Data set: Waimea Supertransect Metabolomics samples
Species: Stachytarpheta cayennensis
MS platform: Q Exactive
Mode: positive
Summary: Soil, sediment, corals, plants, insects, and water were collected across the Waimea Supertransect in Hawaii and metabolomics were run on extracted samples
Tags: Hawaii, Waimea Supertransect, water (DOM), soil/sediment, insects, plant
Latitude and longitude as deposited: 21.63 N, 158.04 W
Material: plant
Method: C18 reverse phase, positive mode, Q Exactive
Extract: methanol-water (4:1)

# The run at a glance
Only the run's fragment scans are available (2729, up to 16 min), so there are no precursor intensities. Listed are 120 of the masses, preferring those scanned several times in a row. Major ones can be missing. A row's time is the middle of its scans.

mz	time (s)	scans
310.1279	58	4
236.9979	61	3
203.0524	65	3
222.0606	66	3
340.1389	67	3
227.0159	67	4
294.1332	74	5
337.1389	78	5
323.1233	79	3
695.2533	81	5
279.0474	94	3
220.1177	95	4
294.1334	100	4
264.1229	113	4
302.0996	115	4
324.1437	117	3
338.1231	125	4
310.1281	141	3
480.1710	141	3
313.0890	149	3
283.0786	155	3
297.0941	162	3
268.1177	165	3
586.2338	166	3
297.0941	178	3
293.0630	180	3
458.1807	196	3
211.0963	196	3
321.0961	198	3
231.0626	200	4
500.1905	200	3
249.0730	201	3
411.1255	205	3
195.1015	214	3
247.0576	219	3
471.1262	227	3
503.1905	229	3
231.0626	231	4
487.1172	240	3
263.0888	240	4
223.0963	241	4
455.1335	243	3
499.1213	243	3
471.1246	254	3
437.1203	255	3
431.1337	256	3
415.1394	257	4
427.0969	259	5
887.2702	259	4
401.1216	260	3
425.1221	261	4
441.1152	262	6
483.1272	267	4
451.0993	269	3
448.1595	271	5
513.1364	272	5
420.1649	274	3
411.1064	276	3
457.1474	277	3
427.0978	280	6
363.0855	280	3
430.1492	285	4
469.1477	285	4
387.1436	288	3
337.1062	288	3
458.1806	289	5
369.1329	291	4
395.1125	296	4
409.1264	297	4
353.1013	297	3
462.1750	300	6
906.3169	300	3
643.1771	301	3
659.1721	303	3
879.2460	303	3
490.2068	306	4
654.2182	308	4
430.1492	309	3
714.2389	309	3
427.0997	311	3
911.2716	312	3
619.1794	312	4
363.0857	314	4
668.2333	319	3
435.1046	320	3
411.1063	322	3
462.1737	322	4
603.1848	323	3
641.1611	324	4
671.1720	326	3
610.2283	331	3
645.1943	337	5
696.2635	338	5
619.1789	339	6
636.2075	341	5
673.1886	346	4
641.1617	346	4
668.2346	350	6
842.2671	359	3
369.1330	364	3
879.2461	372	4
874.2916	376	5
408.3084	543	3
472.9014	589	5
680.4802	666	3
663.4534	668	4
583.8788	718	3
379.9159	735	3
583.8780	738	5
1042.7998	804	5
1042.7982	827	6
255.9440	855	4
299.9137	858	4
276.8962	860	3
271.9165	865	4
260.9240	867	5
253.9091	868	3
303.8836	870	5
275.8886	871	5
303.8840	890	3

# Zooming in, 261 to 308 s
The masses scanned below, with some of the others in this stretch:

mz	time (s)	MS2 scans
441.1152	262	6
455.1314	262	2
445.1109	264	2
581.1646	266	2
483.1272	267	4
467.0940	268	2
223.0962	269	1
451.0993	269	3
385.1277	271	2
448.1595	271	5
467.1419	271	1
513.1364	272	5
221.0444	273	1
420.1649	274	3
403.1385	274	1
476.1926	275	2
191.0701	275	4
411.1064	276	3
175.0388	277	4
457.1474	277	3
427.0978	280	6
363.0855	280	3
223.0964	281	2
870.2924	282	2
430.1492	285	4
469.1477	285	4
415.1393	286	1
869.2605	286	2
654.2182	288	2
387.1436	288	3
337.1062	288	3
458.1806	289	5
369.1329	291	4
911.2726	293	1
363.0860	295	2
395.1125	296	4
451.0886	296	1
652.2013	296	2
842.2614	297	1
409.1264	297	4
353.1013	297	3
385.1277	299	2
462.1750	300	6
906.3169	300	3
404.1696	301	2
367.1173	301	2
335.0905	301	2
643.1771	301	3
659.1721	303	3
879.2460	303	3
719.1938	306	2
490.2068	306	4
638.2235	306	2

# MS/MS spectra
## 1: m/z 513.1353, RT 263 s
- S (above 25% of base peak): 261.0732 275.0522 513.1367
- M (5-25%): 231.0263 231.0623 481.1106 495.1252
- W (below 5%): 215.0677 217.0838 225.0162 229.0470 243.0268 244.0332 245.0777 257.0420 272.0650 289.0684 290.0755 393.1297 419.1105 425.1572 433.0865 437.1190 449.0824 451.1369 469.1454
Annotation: Ion C24H26NaO11+, likely [M+Na]+ of C24H26O11; structure open.
Assigned peaks:
513.1367: C24H26NaO11+ precursor
481.1106: C23H22NaO10+ loss of CH4O
425.1572: C22H26NaO7+ loss of C2O4
275.0522: C12H12NaO6+
261.0732: C12H14NaO5+
257.0420: C12H10NaO5+
231.0623: C11H12NaO4+
231.0263: C10H8NaO5+
229.0470: C11H10NaO4+
217.0838: C11H14NaO3+

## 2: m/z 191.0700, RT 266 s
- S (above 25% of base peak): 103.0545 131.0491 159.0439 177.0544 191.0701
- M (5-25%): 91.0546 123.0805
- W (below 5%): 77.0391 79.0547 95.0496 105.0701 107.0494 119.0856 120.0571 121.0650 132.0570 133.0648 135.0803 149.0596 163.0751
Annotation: Composition C11H11O3+; not identified further.
Assigned peaks:
191.0701: C11H11O3+ precursor
177.0544: C10H9O3+ loss of CH2
163.0751: C10H11O2+ loss of CO
159.0439: C10H7O2+ loss of CH4O
131.0491: C9H7O+ loss of C2H4O2
119.0856: C9H11+ loss of C2O3
103.0545: C8H7+ loss of C3H4O3
91.0546: C7H7+

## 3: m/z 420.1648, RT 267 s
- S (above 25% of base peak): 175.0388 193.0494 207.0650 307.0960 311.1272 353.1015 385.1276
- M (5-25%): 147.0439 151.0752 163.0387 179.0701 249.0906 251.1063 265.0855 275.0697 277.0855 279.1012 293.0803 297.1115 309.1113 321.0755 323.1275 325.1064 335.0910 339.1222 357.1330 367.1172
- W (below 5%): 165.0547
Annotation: Ion C21H26NO8+, likely [M+NH4]+ of C21H22O8; structure open.

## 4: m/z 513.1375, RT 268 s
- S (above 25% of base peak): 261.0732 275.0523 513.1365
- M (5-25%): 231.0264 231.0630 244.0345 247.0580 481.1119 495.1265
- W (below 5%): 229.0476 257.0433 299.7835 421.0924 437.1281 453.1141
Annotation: Ion C24H26NaO11+, likely [M+Na]+ of C24H26O11; structure open.
Assigned peaks:
513.1365: C24H26NaO11+ precursor
495.1265: C24H24NaO10+ loss of H2O
481.1119: C23H22NaO10+ loss of CH4O
421.0924: C23H17O8+
275.0523: C12H12NaO6+
261.0732: C12H14NaO5+
257.0433: C12H10NaO5+
247.0580: C11H12NaO5+
244.0345: C11H9NaO5+•
231.0630: C11H12NaO4+
231.0264: C10H8NaO5+
229.0476: C11H10NaO4+

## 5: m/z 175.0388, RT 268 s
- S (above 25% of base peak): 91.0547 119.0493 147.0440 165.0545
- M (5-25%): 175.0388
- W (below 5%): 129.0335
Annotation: Composition C10H7O3+; not identified further.
Assigned peaks:
175.0388: C10H7O3+ precursor
147.0440: C9H7O2+ loss of CO
119.0493: C8H7O+ loss of C2O2
91.0547: C7H7+ loss of C3O3

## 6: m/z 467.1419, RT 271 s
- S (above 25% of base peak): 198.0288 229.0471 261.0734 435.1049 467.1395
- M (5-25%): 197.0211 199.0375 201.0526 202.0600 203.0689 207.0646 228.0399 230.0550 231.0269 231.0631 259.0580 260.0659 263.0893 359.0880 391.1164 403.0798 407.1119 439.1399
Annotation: Ranked ion formulas (unconfirmed): C22H24N2NaO8+, score 0.23; C22H22F3N2O6+, score 0.14.

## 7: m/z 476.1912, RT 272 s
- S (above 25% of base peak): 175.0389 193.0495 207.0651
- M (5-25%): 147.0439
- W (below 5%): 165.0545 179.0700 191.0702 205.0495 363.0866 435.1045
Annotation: The ion is best explained as C24H30NO9+.
Assigned peaks:
207.0651: C11H11O4+
193.0495: C10H9O4+
175.0389: C10H7O3+
147.0439: C9H7O2+

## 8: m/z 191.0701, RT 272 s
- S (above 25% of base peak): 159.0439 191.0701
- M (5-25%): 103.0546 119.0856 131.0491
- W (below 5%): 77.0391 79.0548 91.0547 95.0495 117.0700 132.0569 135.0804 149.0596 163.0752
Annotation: Level 3: related to the [M+H-H2O]+ ion of Sinapyl alcohol, COc1cc(C=CCO)cc(OC)c1O, with -H2 (-2.0157 Da). That gives C11H11O3+. The formula is firmer than the structure.
Assigned peaks:
191.0701: C11H11O3+ precursor
163.0752: C10H11O2+ loss of CO
159.0439: C10H7O2+ loss of CH4O
149.0596: C9H9O2+ loss of C2H2O
135.0804: C9H11O+ loss of C2O2
131.0491: C9H7O+ loss of C2H4O2
119.0856: C9H11+ loss of C2O3
117.0700: C9H9+ loss of C2H2O3
103.0546: C8H7+ loss of C3H4O3
95.0495: C6H7O+ loss of C5H4O2
91.0547: C7H7+
79.0548: C6H7+
77.0391: C6H5+

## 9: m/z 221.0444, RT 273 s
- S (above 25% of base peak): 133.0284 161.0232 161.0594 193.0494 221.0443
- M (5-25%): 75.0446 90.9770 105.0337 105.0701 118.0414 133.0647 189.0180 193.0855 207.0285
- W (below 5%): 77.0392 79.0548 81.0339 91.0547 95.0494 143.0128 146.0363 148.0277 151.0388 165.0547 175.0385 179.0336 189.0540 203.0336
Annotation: Composition C11H9O5+; not identified further.
Assigned peaks:
221.0443: C11H9O5+ precursor
207.0285: C10H7O5+ loss of CH2
193.0494: C10H9O4+ loss of CO
161.0232: C9H5O3+ loss of C2H4O2
133.0647: C9H9O+ loss of C2O4
133.0284: C8H5O2+ loss of C3H4O3
105.0701: C8H9+
105.0337: C7H5O+

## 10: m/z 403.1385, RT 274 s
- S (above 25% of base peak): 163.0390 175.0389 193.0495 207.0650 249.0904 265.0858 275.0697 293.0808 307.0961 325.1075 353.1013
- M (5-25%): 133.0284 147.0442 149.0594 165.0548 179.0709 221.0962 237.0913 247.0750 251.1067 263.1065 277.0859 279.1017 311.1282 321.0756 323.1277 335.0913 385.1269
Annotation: Appears at about the same time as scan 3, and together they fit one molecule, C21H22O8, as [M+NH4]+ there and [M+H]+ here. So this ion is probably C21H23O8+.
Assigned peaks:
335.0913: C20H15O5+
325.1075: C19H17O5+ loss of C2H6O3
323.1277: C20H19O4+ loss of CH4O4
321.0756: C19H13O5+
311.1282: C19H19O4+ loss of C2H4O4
293.0808: C18H13O4+
279.1017: C18H15O3+
277.0859: C18H13O3+
265.0858: C17H13O3+
263.1065: C18H15O2+
251.1067: C17H15O2+
237.0913: C16H13O2+
221.0962: C16H13O+
207.0650: C11H11O4+
193.0495: C10H9O4+
179.0709: C10H11O3+
175.0389: C10H7O3+
165.0548: C9H9O3+
163.0390: C9H7O3+
149.0594: C9H9O2+
147.0442: C9H7O2+
133.0284: C8H5O2+

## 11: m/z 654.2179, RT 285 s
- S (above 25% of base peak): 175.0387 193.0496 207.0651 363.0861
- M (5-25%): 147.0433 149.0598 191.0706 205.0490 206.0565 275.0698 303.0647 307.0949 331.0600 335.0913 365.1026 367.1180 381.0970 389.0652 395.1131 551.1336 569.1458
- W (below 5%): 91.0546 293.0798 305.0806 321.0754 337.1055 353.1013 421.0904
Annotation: Ion C33H36NO13+, likely [M+NH4]+ of C33H32O13; structure open.
Assigned peaks:
569.1458: C32H25O10+
551.1336: C32H23O9+
395.1131: C22H19O7+
389.0652: C22H13O7+
381.0970: C21H17O7+
367.1180: C21H19O6+
365.1026: C21H17O6+
363.0861: C21H15O6+
335.0913: C20H15O5+
331.0600: C20H11O5+
321.0754: C19H13O5+
305.0806: C19H13O4+
275.0698: C18H11O3+
207.0651: C11H11O4+
205.0490: C11H9O4+
193.0496: C10H9O4+
191.0706: C11H11O3+
175.0387: C10H7O3+
149.0598: C9H9O2+
91.0546: C7H7+

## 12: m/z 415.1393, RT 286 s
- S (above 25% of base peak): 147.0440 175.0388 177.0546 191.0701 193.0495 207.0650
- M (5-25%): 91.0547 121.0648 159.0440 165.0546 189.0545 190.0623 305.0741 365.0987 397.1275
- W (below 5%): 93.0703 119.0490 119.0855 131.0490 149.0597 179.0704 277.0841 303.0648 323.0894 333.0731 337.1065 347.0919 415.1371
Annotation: Tentative composition C22H23O8+. Another ion of the same compound would help confirm this.
Assigned peaks:
415.1371: C22H23O8+ precursor
207.0650: C11H11O4+
193.0495: C10H9O4+
191.0701: C11H11O3+
189.0545: C11H9O3+
179.0704: C10H11O3+
177.0546: C10H9O3+
175.0388: C10H7O3+
165.0546: C9H9O3+
159.0440: C10H7O2+
147.0440: C9H7O2+
121.0648: C8H9O+
119.0490: C8H7O+
91.0547: C7H7+

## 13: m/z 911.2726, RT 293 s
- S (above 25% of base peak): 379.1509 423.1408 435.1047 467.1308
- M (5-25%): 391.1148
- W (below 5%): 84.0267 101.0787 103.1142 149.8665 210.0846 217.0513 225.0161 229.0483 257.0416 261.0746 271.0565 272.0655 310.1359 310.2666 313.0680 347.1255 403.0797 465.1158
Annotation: Tentative composition C46H48NaO18+.
Assigned peaks:
467.1308: C23H24NaO9+
435.1047: C22H20NaO8+
391.1148: C21H20NaO6+
347.1255: C20H20NaO4+

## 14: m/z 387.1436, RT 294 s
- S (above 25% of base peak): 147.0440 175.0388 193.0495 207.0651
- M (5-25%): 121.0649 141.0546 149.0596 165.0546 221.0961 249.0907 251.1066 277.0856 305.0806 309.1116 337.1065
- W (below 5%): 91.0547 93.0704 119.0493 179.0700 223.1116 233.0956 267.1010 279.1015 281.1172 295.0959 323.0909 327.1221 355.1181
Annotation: Ion C21H23O7+, likely [M+H]+ of C21H22O7; structure open.
Assigned peaks:
305.0806: C19H13O4+
277.0856: C18H13O3+
251.1066: C17H15O2+
249.0907: C17H13O2+
221.0961: C16H13O+
207.0651: C11H11O4+
193.0495: C10H9O4+
175.0388: C10H7O3+
165.0546: C9H9O3+
149.0596: C9H9O2+
147.0440: C9H7O2+
141.0546: C7H9O3+
121.0649: C8H9O+

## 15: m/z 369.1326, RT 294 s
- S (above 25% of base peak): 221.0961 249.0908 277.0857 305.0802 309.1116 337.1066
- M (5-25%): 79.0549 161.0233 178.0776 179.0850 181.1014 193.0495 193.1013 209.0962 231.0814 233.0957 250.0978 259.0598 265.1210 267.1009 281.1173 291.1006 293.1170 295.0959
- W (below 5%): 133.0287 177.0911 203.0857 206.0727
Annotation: Ion C21H21O6+, likely [M+H]+ of C21H20O6; structure open.
Assigned peaks:
293.1170: C19H17O3+ loss of C2H4O3
281.1173: C18H17O3+ loss of C3H4O3
277.0857: C18H13O3+ loss of C3H8O3
259.0598: C14H11O5+
249.0908: C17H13O2+
233.0957: C17H13O+
231.0814: C17H11O+
221.0961: C16H13O+
209.0962: C15H13O+
203.0857: C16H11+
193.1013: C15H13+
193.0495: C10H9O4+
181.1014: C14H13+
179.0850: C14H11+
177.0911: C11H13O2+
161.0233: C9H5O3+
133.0287: C8H5O2+
79.0549: C6H7+

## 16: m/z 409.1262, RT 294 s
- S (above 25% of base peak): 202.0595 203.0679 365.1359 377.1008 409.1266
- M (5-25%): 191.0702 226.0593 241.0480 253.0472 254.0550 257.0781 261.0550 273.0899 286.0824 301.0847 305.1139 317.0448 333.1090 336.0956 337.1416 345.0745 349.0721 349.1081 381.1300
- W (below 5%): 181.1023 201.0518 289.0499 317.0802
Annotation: Tentative composition C21H22NaO7+. Another ion of the same compound would help confirm this.
Assigned peaks:
409.1266: C21H22NaO7+ precursor
377.1008: C20H18NaO6+ loss of CH4O
365.1359: C20H22NaO5+ loss of CO2
349.1081: C21H17O5+
337.1416: C19H22NaO4+ loss of C2O3
301.0847: C18H14NaO3+
273.0899: C17H14NaO2+
257.0781: C13H14NaO4+
254.0550: C13H11NaO4+•
253.0472: C13H10NaO4+
241.0480: C12H10NaO4+
203.0679: C10H12NaO3+
202.0595: C10H11NaO3+•
201.0518: C10H10NaO3+
191.0702: C11H11O3+
181.1023: C14H13+

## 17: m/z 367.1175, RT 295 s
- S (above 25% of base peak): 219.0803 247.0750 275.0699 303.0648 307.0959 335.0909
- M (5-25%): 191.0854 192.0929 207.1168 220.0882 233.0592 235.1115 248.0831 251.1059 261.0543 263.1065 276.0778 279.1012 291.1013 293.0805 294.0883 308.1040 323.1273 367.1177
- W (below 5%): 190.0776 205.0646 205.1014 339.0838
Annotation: Composition C21H19O6+; not identified further.
Assigned peaks:
367.1177: C21H19O6+ precursor
303.0648: C19H11O4+
294.0883: C18H14O4+•
293.0805: C18H13O4+ loss of C3H6O2
291.1013: C19H15O3+ loss of C2H4O3
279.1012: C18H15O3+ loss of C3H4O3
276.0778: C18H12O3+•
275.0699: C18H11O3+ loss of C3H8O3
263.1065: C18H15O2+
261.0543: C17H9O3+
247.0750: C17H11O2+
235.1115: C17H15O+
233.0592: C16H9O2+
219.0803: C16H11O+
207.1168: C16H15+
191.0854: C15H11+

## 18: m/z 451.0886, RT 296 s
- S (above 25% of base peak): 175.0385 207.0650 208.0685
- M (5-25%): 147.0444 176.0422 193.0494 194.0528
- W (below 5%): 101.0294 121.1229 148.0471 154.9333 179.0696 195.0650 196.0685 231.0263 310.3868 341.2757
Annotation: No confident match or formula.

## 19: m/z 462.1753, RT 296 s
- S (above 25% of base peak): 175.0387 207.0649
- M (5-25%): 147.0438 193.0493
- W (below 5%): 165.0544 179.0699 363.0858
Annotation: Ion C23H28NO9+, likely [M+NH4]+ of C23H24O9; structure open.
Assigned peaks:
207.0649: C11H11O4+
193.0493: C10H9O4+
175.0387: C10H7O3+
147.0438: C9H7O2+

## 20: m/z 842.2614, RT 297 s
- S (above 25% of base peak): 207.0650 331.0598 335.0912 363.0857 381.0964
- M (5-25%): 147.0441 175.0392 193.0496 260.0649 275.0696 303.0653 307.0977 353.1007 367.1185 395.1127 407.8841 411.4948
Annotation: Tentative composition C44H44NO16+. Another ion of the same compound would help confirm this.
Assigned peaks:
395.1127: C22H19O7+
367.1185: C21H19O6+
335.0912: C20H15O5+
331.0598: C20H11O5+
307.0977: C19H15O4+
303.0653: C19H11O4+
207.0650: C11H11O4+
193.0496: C10H9O4+
175.0392: C10H7O3+
147.0441: C9H7O2+

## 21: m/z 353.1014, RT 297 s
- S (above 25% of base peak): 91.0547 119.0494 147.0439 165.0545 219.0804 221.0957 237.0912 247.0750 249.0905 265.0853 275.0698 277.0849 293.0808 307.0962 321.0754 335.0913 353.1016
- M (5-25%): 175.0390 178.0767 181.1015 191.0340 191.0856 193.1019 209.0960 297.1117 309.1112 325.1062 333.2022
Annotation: Ion C20H17O6+, likely [M+H]+ of C20H16O6; structure open.
Assigned peaks:
353.1016: C20H17O6+ precursor
335.0913: C20H15O5+ loss of H2O
321.0754: C19H13O5+ loss of CH4O
307.0962: C19H15O4+ loss of CH2O2
293.0808: C18H13O4+ loss of C2H4O2
275.0698: C18H11O3+ loss of C2H6O3
249.0905: C17H13O2+
247.0750: C17H11O2+
237.0912: C16H13O2+
221.0957: C16H13O+
219.0804: C16H11O+
209.0960: C15H13O+
193.1019: C15H13+
191.0856: C15H11+
191.0340: C10H7O4+
181.1015: C14H13+
175.0390: C10H7O3+
165.0545: C9H9O3+
147.0439: C9H7O2+
119.0494: C8H7O+
91.0547: C7H7+
Chance of each structure for C20H16O6 [M+H]+:
Leprapinic acid, COC(=O)C(=C1OC(=O)C(c2ccccc2)C1=O)c1ccccc1OC, p=8%
Pinastric acid, COC(=O)C(=C1OC(=O)C(c2ccc(OC)cc2)=C1O)c1ccccc1, p=3%
something else, p=89%

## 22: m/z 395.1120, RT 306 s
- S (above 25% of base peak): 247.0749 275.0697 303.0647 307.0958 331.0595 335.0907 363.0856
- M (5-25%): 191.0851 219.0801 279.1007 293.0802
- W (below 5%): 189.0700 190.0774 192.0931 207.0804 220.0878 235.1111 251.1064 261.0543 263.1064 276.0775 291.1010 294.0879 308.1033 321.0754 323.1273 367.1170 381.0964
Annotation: Composition C22H19O7+; not identified further.

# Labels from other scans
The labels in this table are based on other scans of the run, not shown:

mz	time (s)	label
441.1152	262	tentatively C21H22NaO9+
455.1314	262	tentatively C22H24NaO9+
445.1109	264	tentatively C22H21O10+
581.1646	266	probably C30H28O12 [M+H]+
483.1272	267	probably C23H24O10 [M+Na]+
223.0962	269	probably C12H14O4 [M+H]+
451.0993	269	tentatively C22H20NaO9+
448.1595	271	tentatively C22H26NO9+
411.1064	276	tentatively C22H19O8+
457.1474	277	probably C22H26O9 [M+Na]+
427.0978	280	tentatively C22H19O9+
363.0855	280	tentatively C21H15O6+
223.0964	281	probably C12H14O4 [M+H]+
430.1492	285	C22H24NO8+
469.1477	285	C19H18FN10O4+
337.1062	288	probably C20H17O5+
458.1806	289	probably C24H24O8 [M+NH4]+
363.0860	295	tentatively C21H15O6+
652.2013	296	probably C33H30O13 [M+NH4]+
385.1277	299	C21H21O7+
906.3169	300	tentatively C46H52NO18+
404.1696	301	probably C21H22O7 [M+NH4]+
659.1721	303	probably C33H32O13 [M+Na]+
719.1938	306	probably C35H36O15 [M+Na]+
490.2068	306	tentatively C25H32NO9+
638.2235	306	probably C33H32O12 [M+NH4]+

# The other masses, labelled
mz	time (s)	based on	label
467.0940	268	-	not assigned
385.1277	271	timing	probably [M+H-H2O]+ of the molecule that gives 403.1385 (C21H22O8)
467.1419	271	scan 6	not assigned
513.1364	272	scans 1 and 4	probably C24H26O11 [M+Na]+
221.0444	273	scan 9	C11H9O5+
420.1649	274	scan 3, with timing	probably [M+NH4]+ of the molecule that gives 403.1385 (C21H22O8)
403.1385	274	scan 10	probably C21H22O8 [M+H]+
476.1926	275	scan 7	C24H30NO9+
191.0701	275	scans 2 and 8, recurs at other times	C11H11O3+ (perhaps background, or a peak's tail)
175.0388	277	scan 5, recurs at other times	C10H7O3+ (perhaps background, or a peak's tail)
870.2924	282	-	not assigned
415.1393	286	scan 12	tentatively C22H23O8+
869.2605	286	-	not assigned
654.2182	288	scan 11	probably C33H32O13 [M+NH4]+
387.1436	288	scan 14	probably C21H22O7 [M+H]+
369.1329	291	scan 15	probably C21H20O6 [M+H]+
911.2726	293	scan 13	tentatively C46H48NaO18+
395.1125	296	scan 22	probably C22H19O7+
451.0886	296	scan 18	not assigned
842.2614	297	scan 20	tentatively C44H44NO16+
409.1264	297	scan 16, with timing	probably [M+Na]+ of the molecule that gives 404.1696 (C21H22O7)
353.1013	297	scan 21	probably C20H16O6 [M+H]+
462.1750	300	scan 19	probably C23H24O9 [M+NH4]+
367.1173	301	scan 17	C21H19O6+
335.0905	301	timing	probably [M+H-H2O]+ of the molecule that gives 353.1013 (C20H16O6)
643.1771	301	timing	probably [M+Na]+ of the molecule that gives 638.2235 (C33H32O12)
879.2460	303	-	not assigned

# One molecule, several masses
- At 274 s, 3 masses probably come from one molecule, C21H22O8: 403.1385 [M+H]+, 420.1649 [M+NH4]+ and 385.1277 [M+H-H2O]+.
- At 297 s, 2 masses probably come from one molecule, C20H16O6: 353.1013 [M+H]+ and 335.0905 [M+H-H2O]+.
- At 301 s, 2 masses probably come from one molecule, C21H22O7: 404.1696 [M+NH4]+ and 409.1264 [M+Na]+.
- At 306 s, 2 masses probably come from one molecule, C33H32O12: 638.2235 [M+NH4]+ and 643.1771 [M+Na]+.